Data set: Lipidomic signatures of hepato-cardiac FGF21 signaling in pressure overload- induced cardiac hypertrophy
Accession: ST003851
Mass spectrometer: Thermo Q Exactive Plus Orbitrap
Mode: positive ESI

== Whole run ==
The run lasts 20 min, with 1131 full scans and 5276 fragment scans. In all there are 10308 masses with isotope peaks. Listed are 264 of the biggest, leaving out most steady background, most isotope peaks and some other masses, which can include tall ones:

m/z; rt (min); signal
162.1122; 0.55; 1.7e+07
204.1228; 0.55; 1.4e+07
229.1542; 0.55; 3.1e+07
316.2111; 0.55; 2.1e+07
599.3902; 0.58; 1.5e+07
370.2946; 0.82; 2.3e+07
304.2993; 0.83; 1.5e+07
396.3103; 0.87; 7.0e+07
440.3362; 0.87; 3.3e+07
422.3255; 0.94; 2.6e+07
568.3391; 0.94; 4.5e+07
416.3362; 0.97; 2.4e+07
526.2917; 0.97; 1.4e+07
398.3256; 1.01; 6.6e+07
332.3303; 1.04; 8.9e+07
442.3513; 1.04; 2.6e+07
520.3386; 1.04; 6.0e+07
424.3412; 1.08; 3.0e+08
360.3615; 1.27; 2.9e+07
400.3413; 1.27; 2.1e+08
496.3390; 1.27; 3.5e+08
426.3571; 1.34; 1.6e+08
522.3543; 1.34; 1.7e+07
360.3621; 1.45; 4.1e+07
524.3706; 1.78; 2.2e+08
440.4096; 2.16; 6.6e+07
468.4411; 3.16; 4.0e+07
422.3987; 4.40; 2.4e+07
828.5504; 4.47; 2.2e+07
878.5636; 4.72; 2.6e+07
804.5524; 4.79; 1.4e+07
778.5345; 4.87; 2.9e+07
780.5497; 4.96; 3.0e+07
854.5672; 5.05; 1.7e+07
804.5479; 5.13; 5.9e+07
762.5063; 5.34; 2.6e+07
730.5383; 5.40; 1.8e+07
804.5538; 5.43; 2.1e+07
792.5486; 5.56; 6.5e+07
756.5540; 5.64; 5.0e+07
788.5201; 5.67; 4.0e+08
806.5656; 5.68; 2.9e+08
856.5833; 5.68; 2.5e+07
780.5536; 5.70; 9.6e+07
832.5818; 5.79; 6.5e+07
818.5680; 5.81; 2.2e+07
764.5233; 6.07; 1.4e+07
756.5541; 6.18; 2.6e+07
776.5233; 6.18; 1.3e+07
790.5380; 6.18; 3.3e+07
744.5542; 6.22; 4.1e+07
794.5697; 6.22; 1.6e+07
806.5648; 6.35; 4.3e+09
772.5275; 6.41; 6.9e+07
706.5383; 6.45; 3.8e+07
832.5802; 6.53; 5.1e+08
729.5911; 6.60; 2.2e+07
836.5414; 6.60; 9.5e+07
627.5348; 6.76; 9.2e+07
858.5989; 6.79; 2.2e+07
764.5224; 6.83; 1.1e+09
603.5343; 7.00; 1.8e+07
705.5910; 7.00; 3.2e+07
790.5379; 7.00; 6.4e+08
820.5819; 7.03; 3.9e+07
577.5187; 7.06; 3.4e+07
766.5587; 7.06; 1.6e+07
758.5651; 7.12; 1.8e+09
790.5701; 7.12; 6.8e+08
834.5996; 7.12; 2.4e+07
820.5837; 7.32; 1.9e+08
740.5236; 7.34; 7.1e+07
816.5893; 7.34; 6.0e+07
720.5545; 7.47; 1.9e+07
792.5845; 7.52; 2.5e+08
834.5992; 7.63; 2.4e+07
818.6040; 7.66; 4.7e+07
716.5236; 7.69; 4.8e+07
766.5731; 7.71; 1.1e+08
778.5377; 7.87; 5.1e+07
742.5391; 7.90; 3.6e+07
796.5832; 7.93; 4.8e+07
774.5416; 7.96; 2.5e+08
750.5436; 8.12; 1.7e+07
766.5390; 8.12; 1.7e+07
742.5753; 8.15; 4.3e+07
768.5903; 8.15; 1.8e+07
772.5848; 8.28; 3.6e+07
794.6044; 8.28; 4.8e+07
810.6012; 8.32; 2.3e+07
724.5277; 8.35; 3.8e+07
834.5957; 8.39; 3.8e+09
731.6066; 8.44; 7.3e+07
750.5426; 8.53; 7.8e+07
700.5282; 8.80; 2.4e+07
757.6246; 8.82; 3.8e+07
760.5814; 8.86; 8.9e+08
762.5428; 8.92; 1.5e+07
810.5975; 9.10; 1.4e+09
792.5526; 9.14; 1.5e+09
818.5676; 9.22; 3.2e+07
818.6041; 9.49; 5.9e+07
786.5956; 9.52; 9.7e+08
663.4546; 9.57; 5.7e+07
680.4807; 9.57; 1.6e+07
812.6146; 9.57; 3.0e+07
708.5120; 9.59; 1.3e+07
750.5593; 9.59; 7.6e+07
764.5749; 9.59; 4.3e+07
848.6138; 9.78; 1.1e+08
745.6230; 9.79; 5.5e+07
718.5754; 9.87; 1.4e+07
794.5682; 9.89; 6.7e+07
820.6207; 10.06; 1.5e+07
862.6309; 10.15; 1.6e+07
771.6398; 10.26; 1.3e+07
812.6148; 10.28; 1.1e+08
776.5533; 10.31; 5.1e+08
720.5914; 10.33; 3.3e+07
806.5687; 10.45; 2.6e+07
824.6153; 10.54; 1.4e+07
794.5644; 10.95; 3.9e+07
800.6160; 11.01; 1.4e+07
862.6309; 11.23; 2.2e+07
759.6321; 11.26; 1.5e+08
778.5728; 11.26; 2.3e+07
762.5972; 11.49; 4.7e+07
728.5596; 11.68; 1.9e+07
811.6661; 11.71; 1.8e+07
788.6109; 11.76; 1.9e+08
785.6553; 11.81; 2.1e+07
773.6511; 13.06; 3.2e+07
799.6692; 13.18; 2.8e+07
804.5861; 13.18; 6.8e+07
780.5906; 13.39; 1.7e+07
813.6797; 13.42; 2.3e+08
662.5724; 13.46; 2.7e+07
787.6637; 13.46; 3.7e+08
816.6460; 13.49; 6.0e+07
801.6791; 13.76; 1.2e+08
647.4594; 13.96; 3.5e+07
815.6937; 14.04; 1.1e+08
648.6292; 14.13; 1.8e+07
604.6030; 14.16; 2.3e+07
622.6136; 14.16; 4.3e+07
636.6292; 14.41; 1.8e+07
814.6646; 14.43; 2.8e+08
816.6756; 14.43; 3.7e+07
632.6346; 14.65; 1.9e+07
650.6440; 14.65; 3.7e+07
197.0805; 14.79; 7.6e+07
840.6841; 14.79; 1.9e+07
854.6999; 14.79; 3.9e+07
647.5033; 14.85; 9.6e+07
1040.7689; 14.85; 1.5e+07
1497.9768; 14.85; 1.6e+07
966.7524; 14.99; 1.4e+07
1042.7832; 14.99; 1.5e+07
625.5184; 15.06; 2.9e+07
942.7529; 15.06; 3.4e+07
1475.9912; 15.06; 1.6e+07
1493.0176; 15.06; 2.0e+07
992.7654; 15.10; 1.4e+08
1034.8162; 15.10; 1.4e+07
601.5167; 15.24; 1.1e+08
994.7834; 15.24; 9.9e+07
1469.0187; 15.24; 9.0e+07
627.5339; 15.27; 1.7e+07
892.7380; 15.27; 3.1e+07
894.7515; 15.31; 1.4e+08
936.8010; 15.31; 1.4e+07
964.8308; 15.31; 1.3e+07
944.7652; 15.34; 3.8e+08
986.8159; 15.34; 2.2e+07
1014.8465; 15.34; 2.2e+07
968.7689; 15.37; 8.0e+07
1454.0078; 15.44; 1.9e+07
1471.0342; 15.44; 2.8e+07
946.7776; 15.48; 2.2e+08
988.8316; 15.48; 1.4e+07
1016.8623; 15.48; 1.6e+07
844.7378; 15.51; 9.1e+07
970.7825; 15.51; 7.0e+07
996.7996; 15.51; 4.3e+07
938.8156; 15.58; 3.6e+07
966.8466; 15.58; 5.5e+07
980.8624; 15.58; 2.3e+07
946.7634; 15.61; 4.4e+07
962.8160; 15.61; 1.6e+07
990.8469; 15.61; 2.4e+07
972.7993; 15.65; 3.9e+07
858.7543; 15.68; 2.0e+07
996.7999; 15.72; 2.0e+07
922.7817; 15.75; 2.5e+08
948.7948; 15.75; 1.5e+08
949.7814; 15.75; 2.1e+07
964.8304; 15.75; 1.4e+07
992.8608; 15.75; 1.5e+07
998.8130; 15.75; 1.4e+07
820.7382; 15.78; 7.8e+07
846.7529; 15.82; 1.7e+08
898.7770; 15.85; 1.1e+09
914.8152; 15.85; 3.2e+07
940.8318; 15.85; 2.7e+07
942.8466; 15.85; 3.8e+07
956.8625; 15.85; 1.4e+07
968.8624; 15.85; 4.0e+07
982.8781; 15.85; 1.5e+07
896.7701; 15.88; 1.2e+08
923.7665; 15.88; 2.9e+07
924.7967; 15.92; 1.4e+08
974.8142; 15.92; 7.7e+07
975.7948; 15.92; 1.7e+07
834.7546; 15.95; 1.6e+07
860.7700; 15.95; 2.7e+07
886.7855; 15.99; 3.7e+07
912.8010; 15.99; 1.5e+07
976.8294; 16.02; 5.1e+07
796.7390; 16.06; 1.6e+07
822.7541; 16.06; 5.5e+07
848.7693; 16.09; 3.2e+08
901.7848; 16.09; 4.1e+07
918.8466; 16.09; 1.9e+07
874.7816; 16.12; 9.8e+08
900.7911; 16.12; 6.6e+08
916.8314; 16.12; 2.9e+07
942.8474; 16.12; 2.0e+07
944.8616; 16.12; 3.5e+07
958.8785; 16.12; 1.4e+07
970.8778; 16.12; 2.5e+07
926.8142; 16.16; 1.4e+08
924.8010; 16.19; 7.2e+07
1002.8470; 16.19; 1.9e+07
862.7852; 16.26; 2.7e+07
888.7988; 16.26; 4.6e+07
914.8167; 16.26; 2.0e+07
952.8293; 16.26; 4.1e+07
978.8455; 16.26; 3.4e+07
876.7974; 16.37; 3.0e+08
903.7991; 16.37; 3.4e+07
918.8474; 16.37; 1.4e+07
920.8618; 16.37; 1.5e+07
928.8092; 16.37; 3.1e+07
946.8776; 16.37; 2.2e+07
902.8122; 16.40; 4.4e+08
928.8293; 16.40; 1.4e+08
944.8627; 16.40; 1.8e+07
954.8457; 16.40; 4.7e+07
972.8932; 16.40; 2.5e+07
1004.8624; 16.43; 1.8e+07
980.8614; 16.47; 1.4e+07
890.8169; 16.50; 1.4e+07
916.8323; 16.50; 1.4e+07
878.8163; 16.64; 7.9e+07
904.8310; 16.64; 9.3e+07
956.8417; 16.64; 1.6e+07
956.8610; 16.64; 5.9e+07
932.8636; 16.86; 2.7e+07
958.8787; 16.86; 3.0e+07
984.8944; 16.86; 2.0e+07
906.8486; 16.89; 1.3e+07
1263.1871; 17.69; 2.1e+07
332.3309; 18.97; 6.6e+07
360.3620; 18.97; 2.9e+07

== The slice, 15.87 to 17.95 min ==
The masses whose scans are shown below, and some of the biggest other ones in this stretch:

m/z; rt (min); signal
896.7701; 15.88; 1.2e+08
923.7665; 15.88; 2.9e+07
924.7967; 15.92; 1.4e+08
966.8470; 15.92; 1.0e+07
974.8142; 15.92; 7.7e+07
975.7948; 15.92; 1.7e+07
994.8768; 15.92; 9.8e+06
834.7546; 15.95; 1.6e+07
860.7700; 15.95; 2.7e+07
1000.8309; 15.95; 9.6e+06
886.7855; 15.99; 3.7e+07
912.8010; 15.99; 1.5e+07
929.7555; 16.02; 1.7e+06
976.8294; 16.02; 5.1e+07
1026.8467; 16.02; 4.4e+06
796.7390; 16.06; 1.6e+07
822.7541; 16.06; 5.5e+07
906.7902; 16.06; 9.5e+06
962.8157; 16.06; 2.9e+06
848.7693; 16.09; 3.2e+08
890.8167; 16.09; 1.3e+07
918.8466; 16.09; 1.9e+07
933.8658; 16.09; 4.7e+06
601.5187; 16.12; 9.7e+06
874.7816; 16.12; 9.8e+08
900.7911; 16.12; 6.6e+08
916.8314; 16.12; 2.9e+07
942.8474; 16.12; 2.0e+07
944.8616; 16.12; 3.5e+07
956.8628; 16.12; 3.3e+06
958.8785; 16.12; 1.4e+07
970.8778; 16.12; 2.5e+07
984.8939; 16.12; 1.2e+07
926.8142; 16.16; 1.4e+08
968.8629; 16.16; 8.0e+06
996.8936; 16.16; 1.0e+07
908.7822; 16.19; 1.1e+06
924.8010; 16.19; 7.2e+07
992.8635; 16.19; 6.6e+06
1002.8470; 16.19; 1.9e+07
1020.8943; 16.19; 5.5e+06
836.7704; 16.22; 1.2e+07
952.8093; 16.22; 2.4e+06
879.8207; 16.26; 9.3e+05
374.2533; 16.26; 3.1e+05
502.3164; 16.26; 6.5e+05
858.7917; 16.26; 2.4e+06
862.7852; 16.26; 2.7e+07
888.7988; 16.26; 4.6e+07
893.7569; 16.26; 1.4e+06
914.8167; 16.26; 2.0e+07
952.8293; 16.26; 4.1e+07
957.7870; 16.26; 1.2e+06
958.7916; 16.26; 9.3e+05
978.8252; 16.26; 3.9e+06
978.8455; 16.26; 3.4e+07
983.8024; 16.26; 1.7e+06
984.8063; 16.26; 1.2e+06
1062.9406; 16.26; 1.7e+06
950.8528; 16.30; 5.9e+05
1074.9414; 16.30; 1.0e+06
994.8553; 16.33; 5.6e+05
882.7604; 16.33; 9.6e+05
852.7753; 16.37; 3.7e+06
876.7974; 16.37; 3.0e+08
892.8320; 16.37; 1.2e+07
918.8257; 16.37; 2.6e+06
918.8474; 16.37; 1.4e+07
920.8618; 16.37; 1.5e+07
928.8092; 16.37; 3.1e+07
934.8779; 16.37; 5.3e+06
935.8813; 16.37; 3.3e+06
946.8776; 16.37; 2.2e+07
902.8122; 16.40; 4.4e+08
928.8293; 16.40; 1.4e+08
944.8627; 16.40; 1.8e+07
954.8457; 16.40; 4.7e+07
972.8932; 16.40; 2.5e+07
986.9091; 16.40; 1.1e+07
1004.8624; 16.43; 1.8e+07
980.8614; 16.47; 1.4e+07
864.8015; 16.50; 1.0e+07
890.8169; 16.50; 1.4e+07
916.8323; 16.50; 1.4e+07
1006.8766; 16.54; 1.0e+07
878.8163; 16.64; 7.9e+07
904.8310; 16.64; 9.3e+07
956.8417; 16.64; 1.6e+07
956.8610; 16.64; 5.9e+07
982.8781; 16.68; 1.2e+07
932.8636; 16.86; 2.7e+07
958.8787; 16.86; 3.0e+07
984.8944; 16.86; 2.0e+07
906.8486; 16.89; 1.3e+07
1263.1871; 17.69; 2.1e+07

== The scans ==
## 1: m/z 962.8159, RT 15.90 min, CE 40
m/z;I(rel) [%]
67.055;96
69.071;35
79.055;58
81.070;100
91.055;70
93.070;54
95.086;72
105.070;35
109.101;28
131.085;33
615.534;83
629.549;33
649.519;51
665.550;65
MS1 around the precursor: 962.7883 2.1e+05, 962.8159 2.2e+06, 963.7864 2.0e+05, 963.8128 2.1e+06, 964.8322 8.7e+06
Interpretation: Likely formula C62H104O6 ([M+NH4]+, ion C62H108NO6+). Class: Glycerolipids.
Peaks:
- 665.550: C44H73O4+
- 649.519: C43H69O4+
- 629.549: C41H73O4+
- 615.534: C40H71O4+
- 131.085: C10H11+
- 109.101: C8H13+
- 105.070: C8H9+
- 95.086: C7H11+
- 93.070: C7H9+
- 91.055: C7H7+
- 81.070: C6H9+
- 79.055: C6H7+
- 69.071: C5H9+
- 67.055: C5H7+

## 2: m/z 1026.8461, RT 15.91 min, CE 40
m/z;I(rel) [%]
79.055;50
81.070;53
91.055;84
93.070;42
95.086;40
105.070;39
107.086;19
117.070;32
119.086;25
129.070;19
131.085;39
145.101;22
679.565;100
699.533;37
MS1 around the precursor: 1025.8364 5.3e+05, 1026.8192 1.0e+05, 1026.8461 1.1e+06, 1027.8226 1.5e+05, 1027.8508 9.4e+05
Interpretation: Ion formula probably C67H112NO6+.
Peaks:
- 699.533: C47H71O4+
- 679.565: C45H75O4+
- 145.101: C11H13+
- 131.085: C10H11+
- 129.070: C10H9+
- 119.086: C9H11+
- 117.070: C9H9+
- 107.086: C8H11+
- 105.070: C8H9+
- 95.086: C7H11+
- 93.070: C7H9+
- 91.055: C7H7+
- 81.070: C6H9+
- 79.055: C6H7+

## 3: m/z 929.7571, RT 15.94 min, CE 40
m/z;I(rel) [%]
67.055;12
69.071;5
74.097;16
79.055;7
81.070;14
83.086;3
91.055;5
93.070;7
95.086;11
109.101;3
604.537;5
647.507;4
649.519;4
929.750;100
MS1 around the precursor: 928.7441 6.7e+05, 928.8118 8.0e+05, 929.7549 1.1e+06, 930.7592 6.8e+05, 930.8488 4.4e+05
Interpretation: Low-mass fragments fit 109.101 C8H13+, 95.086 C7H11+, 93.070 C7H9+, 91.055 C7H7+, 83.086 C6H11+, 81.070 C6H9+, 79.055 C6H7+, 74.097 C4H12N+, 69.071 C5H9+, 67.055 C5H7+. Possible markers: 91.055 (benzyl or tropylium).

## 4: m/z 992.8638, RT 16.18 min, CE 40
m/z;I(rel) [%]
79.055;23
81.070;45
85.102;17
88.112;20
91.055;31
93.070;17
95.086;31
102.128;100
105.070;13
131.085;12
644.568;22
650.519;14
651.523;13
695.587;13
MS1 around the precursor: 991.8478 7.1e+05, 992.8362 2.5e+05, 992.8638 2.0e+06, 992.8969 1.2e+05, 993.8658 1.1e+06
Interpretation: Ion formula probably C64H114NO6+.
Peaks:
- 695.587: C45H77NO4+•
- 651.523: C42H69NO4+•
- 650.519: C42H68NO4+
- 131.085: C10H11+
- 105.070: C8H9+
- 95.086: C7H11+
- 93.070: C7H9+
- 91.055: C7H7+
- 85.102: C6H13+
- 81.070: C6H9+
- 79.055: C6H7+

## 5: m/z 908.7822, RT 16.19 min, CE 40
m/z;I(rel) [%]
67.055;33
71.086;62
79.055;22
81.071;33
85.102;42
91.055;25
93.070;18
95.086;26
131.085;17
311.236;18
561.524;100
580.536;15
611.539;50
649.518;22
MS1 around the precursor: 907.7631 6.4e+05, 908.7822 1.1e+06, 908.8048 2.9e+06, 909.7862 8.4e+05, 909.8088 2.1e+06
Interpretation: Low-mass fragments fit 131.085 C10H11+, 95.086 C7H11+, 93.070 C7H9+, 91.055 C7H7+, 85.102 C6H13+, 81.071 C6H9+, 79.055 C6H7+, 71.086 C5H11+, 67.055 C5H7+. Possible markers: 91.055 (benzyl or tropylium). The spectrum may be mixed.

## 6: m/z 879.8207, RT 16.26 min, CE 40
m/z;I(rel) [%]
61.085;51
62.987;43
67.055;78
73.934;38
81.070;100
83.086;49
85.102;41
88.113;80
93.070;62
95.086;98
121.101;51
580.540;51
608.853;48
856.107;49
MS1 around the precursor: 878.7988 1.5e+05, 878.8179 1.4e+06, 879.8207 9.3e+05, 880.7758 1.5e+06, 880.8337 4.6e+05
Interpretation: Composition C55H108NO6+; not identified further. The selected precursor is its M+1 isotope peak.

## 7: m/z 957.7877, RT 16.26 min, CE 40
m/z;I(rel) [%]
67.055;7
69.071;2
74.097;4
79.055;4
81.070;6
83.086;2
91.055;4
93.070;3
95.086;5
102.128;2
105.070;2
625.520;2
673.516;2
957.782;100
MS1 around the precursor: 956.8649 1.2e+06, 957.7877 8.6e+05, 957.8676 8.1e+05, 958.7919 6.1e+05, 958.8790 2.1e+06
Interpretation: Low-mass fragments fit 105.070 C8H9+, 102.128 C6H16N+, 95.086 C7H11+, 93.070 C7H9+, 91.055 C7H7+, 83.086 C6H11+, 81.070 C6H9+, 79.055 C6H7+, 74.097 C4H12N+, 69.071 C5H9+, 67.055 C5H7+. Possible markers: 91.055 (benzyl or tropylium). The spectrum may be mixed.

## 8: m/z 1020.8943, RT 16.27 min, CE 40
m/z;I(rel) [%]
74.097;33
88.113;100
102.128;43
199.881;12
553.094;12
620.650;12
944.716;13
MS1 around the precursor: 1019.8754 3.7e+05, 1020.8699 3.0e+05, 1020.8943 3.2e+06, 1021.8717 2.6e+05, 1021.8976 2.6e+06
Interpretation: Low-mass fragments fit 102.128 C6H16N+, 88.113 C5H14N+, 74.097 C4H12N+.

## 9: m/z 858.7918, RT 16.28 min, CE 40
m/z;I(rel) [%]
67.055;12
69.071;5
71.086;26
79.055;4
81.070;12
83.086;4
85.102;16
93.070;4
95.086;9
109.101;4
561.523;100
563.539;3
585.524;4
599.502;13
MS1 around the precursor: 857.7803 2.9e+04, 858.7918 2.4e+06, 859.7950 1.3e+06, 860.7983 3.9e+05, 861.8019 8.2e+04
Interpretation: Ion formula probably C55H104NO5+.
Peaks:
- 561.523: C37H69O3+
- 109.101: C8H13+
- 95.086: C7H11+
- 85.102: C6H13+
- 81.070: C6H9+
- 79.055: C6H7+
- 71.086: C5H11+
- 69.071: C5H9+
- 67.055: C5H7+

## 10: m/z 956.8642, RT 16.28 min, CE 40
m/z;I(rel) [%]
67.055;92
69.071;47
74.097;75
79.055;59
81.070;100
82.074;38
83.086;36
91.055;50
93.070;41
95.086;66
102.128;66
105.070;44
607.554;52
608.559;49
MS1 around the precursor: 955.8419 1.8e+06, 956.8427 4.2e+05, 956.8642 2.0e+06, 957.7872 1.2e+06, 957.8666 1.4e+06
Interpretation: Ion formula probably C61H114NO6+. Class: Glycerolipids.
Peaks:
- 105.070: C8H9+
- 95.086: C7H11+
- 93.070: C7H9+
- 91.055: C7H7+
- 83.086: C6H11+
- 81.070: C6H9+
- 79.055: C6H7+
- 69.071: C5H9+
- 67.055: C5H7+

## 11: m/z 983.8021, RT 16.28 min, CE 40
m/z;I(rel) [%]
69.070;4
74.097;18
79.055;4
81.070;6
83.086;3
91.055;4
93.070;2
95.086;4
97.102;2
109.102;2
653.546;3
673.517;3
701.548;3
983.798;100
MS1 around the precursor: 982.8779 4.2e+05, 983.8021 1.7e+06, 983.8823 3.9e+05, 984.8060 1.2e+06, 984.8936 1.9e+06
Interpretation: Low-mass fragments fit 109.102 C8H13+, 97.102 C7H13+, 95.086 C7H11+, 93.070 C7H9+, 91.055 C7H7+, 83.086 C6H11+, 81.070 C6H9+, 79.055 C6H7+, 74.097 C4H12N+, 69.070 C5H9+. Possible markers: 91.055 (benzyl or tropylium).

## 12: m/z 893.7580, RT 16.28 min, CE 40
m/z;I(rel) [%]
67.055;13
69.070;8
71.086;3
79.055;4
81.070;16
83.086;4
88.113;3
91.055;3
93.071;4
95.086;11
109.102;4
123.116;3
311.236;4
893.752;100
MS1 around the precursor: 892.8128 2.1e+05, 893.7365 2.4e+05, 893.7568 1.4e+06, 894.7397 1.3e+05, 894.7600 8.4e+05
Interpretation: Low-mass fragments fit 123.116 C9H15+, 109.102 C8H13+, 95.086 C7H11+, 93.071 C7H9+, 91.055 C7H7+, 88.113 C5H14N+, 83.086 C6H11+, 81.070 C6H9+, 79.055 C6H7+, 71.086 C5H11+, 69.070 C5H9+, 67.055 C5H7+. Possible markers: 91.055 (benzyl or tropylium).

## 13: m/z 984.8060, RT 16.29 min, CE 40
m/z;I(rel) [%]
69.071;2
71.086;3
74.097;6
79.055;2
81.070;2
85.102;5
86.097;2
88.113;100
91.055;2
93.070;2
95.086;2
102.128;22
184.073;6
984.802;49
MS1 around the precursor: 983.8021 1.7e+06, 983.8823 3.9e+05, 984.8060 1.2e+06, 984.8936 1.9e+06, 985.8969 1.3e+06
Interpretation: Composition C63H108NaO6+; not identified further. The selected precursor is its M+1 isotope peak. The spectrum may be mixed.

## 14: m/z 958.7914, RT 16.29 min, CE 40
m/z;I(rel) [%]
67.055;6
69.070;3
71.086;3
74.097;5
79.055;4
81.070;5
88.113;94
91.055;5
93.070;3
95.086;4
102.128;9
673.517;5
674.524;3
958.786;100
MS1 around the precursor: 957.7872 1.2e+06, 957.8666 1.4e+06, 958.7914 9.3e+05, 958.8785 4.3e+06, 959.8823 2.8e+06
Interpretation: Ion formula probably C61H106NaO6+. The selected precursor is its M+1 isotope peak. The spectrum may be mixed.

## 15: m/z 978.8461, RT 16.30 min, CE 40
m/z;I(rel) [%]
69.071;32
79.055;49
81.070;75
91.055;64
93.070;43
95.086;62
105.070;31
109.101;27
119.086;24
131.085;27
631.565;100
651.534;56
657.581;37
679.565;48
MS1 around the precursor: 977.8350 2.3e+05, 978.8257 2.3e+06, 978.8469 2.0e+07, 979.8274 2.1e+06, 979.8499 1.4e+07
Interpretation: Ion formula probably C61H113NNaO6+. This ion alone may not settle the call.
Peaks:
- 679.565: C43H76NaO4+
- 651.534: C41H72NaO4+
- 131.085: C10H11+
- 119.086: C9H11+
- 109.101: C8H13+
- 105.070: C8H9+
- 95.086: C7H11+
- 93.070: C7H9+
- 91.055: C7H7+
- 81.070: C6H9+
- 79.055: C6H7+
- 69.071: C5H9+

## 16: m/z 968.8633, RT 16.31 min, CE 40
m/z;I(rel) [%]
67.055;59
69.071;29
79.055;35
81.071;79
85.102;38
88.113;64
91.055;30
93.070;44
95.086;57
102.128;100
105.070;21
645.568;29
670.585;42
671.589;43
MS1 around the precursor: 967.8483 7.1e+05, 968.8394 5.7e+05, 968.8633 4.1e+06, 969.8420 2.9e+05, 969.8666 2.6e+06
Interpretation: Ion formula probably C62H114NO6+. This scan alone may not settle the call.
Peaks:
- 671.589: C43H77NO4+•
- 645.568: C41H75NO4+•
- 105.070: C8H9+
- 102.128: C6H16N+
- 95.086: C7H11+
- 93.070: C7H9+
- 91.055: C7H7+
- 88.113: C5H14N+
- 85.102: C6H13+
- 81.071: C6H9+
- 79.055: C6H7+
- 69.071: C5H9+
- 67.055: C5H7+

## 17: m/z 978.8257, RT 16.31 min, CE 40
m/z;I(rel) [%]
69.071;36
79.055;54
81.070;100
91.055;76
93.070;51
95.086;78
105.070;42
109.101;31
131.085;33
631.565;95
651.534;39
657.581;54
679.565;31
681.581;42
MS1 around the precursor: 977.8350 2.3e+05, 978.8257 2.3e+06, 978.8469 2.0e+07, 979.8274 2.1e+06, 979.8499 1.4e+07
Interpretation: Low-mass fragments fit 131.085 C10H11+, 109.101 C8H13+, 105.070 C8H9+, 95.086 C7H11+, 93.070 C7H9+, 91.055 C7H7+, 81.070 C6H9+, 79.055 C6H7+, 69.071 C5H9+. Possible markers: 91.055 (benzyl or tropylium). The spectrum may be mixed.

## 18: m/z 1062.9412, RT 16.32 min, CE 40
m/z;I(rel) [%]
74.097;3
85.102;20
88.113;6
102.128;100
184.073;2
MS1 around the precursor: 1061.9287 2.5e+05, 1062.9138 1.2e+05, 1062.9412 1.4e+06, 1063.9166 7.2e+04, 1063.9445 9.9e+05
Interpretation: Ion formula probably C69H124NO6+.
Peaks:
- 85.102: C6H13+

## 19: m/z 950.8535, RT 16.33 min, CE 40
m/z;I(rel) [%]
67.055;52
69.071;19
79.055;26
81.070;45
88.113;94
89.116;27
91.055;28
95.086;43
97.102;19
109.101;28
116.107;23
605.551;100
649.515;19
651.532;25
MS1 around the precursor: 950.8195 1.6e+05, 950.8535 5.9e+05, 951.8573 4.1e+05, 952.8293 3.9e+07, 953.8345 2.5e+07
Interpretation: Ion formula probably C62H112NO5+. This ion alone may not settle the call.
Peaks:
- 605.551: C39H73O4+
- 116.107: C6H14NO+
- 109.101: C8H13+
- 97.102: C7H13+
- 95.086: C7H11+
- 91.055: C7H7+
- 88.113: C5H14N+
- 81.070: C6H9+
- 79.055: C6H7+
- 69.071: C5H9+
- 67.055: C5H7+

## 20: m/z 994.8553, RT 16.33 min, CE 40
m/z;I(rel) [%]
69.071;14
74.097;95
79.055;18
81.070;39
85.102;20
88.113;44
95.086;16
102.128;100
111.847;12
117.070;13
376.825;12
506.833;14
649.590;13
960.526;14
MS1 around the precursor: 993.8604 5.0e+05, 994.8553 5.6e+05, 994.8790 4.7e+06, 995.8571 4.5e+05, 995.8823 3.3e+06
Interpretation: Low-mass fragments fit 117.070 C9H9+, 102.128 C6H16N+, 95.086 C7H11+, 88.113 C5H14N+, 85.102 C6H13+, 81.070 C6H9+, 79.055 C6H7+, 74.097 C4H12N+, 69.071 C5H9+. The spectrum may be mixed.

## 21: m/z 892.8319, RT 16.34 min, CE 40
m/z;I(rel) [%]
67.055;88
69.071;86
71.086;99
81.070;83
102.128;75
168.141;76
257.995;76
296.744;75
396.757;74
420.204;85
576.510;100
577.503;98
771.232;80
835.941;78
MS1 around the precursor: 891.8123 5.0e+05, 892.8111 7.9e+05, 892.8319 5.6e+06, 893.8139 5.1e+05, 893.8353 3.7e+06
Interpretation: Ion formula probably C56H110NO6+.

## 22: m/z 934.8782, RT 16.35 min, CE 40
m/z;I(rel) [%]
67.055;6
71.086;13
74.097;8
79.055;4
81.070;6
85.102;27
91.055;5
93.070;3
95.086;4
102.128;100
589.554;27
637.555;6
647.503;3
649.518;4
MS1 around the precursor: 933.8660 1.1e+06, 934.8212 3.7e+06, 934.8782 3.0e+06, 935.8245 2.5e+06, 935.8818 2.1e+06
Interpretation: Low-mass fragments fit 102.128 C6H16N+, 91.055 C7H7+, 85.102 C6H13+, 81.070 C6H9+, 74.097 C4H12N+, 71.086 C5H11+, 67.055 C5H7+. The spectrum may be mixed.

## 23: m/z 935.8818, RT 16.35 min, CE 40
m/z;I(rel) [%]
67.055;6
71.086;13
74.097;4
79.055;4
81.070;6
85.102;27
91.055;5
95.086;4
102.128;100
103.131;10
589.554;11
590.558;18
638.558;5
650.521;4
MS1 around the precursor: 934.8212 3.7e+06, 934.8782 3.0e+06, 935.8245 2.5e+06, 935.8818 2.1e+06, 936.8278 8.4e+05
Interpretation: Low-mass fragments fit 102.128 C6H16N+, 91.055 C7H7+, 85.102 C6H13+, 81.070 C6H9+, 71.086 C5H11+, 67.055 C5H7+. The spectrum may be mixed.

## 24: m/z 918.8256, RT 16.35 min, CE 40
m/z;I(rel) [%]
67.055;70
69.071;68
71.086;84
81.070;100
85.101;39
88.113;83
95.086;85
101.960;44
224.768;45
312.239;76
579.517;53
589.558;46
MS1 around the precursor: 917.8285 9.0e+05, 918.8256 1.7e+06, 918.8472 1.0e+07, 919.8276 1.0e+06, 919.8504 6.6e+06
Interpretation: Ion formula probably C58H110NO6+. The selected precursor is its M+2 isotope peak. The spectrum may be mixed.

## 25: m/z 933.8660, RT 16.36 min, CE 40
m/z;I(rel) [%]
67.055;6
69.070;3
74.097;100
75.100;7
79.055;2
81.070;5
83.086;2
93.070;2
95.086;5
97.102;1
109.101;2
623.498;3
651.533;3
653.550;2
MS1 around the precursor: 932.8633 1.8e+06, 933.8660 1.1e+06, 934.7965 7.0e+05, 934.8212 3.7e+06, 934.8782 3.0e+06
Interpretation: Composition C59H114NO6+; not identified further. Class: Glycerolipids. The selected precursor is its M+1 isotope peak.

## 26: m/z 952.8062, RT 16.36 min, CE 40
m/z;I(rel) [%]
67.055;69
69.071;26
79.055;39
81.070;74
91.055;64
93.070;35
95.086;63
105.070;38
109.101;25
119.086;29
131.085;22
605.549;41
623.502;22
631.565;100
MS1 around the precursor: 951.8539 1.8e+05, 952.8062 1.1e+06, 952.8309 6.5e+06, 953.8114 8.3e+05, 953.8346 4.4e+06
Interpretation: Low-mass fragments fit 131.085 C10H11+, 119.086 C9H11+, 109.101 C8H13+, 105.070 C8H9+, 95.086 C7H11+, 93.070 C7H9+, 91.055 C7H7+, 81.070 C6H9+, 79.055 C6H7+, 69.071 C5H9+, 67.055 C5H7+. Possible markers: 91.055 (benzyl or tropylium). The spectrum may be mixed.

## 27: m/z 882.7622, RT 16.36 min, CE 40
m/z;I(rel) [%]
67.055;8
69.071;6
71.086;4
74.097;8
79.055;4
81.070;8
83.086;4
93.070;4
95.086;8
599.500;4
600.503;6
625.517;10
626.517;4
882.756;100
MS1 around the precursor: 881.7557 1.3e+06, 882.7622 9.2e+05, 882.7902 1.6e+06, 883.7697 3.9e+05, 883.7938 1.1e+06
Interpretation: Ion formula probably C55H102NaO6+. The spectrum may be mixed.

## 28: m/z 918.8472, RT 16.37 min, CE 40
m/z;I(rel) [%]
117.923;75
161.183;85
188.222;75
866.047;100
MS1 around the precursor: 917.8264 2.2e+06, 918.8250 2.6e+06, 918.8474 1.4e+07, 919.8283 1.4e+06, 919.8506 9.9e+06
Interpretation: Ion formula probably C58H112NO6+. Much of the strong signal is not assigned to this ion.

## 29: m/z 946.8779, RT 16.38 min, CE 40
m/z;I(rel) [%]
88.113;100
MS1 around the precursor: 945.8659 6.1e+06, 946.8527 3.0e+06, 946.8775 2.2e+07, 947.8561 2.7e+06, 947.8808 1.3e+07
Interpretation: Ion formula probably C60H116NO6+. This scan alone may not settle the call.

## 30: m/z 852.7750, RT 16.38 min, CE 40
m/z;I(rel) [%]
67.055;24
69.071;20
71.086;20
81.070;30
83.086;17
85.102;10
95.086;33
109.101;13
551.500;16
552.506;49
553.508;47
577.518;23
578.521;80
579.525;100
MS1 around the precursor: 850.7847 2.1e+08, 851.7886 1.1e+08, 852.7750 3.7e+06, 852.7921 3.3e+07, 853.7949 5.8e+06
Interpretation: Low-mass fragments fit 109.101 C8H13+, 95.086 C7H11+, 85.102 C6H13+, 83.086 C6H11+, 81.070 C6H9+, 71.086 C5H11+, 69.071 C5H9+, 67.055 C5H7+. The spectrum may be mixed.

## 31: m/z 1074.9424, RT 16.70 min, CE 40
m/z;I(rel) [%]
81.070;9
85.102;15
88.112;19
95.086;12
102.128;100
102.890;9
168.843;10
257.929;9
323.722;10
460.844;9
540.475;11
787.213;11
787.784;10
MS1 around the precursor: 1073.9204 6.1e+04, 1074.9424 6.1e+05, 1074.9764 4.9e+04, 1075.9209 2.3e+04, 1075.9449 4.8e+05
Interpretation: Ion formula probably C70H124NO6+.
Peaks:
- 95.086: C7H11+
- 85.102: C6H13+
- 81.070: C6H9+

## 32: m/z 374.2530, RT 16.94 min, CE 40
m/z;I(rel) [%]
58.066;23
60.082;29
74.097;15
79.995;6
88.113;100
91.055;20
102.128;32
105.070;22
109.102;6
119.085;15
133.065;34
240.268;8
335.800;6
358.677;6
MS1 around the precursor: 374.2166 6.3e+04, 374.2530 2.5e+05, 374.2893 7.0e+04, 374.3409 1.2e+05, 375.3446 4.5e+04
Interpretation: Ion formula probably C19H36NO6+. The spectrum may be mixed.
Peaks:
- 240.268: C16H34N+
- 133.065: C9H9O+
- 119.085: C9H11+
- 109.102: C8H13+
- 105.070: C8H9+
- 102.128: C6H16N+
- 91.055: C7H7+
- 88.113: C5H14N+
- 74.097: C4H12N+
- 60.082: C3H10N+
- 58.066: C3H8N+

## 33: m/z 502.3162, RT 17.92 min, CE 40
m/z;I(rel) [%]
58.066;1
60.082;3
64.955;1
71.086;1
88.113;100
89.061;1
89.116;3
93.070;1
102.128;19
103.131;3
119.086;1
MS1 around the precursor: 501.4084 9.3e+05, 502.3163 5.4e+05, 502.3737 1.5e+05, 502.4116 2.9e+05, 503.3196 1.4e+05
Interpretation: Ion formula probably C29H44NO6+. This spectrum alone may not be enough to confirm it. The spectrum may be mixed.

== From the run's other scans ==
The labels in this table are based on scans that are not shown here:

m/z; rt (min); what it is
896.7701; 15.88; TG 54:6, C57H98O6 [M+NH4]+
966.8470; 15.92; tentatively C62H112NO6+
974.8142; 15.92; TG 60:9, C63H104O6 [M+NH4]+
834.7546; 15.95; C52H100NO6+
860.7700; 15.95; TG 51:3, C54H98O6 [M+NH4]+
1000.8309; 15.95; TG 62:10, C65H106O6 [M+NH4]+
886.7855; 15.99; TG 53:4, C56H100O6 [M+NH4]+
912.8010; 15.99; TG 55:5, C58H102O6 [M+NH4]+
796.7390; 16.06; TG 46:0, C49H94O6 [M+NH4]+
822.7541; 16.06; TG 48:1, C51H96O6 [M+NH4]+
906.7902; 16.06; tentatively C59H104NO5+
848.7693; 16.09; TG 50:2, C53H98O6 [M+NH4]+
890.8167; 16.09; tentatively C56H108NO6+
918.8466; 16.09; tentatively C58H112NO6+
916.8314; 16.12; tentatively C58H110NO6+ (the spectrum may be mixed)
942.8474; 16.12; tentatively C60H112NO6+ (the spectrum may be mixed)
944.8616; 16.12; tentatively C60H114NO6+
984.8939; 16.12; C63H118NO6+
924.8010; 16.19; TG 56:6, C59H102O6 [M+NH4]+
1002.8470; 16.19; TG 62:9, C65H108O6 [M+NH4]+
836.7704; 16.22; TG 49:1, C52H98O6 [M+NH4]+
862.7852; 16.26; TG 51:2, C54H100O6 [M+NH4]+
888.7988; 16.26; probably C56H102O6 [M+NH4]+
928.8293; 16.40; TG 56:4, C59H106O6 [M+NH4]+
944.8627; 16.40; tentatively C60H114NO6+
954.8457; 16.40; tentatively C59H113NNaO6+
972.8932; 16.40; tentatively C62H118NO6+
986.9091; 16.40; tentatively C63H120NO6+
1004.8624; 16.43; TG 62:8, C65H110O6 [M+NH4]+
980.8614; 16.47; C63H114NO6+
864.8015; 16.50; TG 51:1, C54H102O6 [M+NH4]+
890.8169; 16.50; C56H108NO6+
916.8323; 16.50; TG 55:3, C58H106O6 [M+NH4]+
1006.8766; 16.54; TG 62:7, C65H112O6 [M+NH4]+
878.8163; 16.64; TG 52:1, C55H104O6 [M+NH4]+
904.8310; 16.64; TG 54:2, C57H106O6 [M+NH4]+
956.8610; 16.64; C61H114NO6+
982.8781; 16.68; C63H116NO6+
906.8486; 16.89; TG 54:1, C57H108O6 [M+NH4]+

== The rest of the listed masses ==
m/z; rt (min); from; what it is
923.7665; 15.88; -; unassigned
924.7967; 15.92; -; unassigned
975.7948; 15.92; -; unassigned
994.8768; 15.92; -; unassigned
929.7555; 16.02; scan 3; unassigned
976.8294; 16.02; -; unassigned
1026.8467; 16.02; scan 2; tentatively C67H112NO6+
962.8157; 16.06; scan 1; probably C62H104O6 [M+NH4]+
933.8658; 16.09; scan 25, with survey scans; probably an isotope peak of 932.8627
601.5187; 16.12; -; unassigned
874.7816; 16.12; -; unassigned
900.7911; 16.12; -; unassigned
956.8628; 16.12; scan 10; tentatively C61H114NO6+
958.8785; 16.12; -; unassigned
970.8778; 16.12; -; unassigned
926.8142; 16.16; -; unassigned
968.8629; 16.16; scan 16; tentatively C62H114NO6+
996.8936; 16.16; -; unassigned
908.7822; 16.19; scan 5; unassigned
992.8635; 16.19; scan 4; tentatively C64H114NO6+
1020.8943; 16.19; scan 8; unassigned
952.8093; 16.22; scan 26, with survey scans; probably an isotope peak of 950.8156
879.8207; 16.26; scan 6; perhaps an isotope peak of C55H108NO6+
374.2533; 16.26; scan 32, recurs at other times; tentatively C19H36NO6+ (the spectrum may be mixed) (perhaps background, or a peak's tail)
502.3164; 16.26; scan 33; tentatively C29H44NO6+ (the spectrum may be mixed)
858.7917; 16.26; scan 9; tentatively C55H104NO5+
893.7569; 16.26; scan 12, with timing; probably [M+Na]+ of the molecule that gives 888.7988 (C56H102O6)
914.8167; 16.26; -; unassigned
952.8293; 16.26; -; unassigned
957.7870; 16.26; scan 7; unassigned
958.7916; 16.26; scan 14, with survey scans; probably an isotope peak of 957.7870
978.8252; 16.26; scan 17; unassigned
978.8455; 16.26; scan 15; tentatively C61H113NNaO6+
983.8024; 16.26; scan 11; unassigned
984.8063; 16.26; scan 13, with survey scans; probably an isotope peak of 983.8024
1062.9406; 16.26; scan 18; tentatively C69H124NO6+
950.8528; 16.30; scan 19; tentatively C62H112NO5+
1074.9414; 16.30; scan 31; tentatively C70H124NO6+
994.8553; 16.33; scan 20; unassigned
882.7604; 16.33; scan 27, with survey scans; probably an isotope peak of 881.7559
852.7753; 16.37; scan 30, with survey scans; probably an isotope peak of 850.7849
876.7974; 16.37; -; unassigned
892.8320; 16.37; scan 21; tentatively C56H110NO6+
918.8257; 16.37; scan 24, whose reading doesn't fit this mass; unassigned
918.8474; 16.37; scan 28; tentatively C58H112NO6+ (the spectrum may be mixed)
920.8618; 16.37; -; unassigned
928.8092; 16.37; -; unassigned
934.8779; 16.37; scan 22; unassigned
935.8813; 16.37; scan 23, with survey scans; probably an isotope peak of 934.8779
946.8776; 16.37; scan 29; tentatively C60H116NO6+
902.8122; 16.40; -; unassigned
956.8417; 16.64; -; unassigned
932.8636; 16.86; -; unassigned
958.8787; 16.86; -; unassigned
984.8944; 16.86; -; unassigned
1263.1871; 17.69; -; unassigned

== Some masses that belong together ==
- At 16.26 min, 2 masses probably come from one molecule, C56H102O6: 888.7988 [M+NH4]+ and 893.7569 [M+Na]+.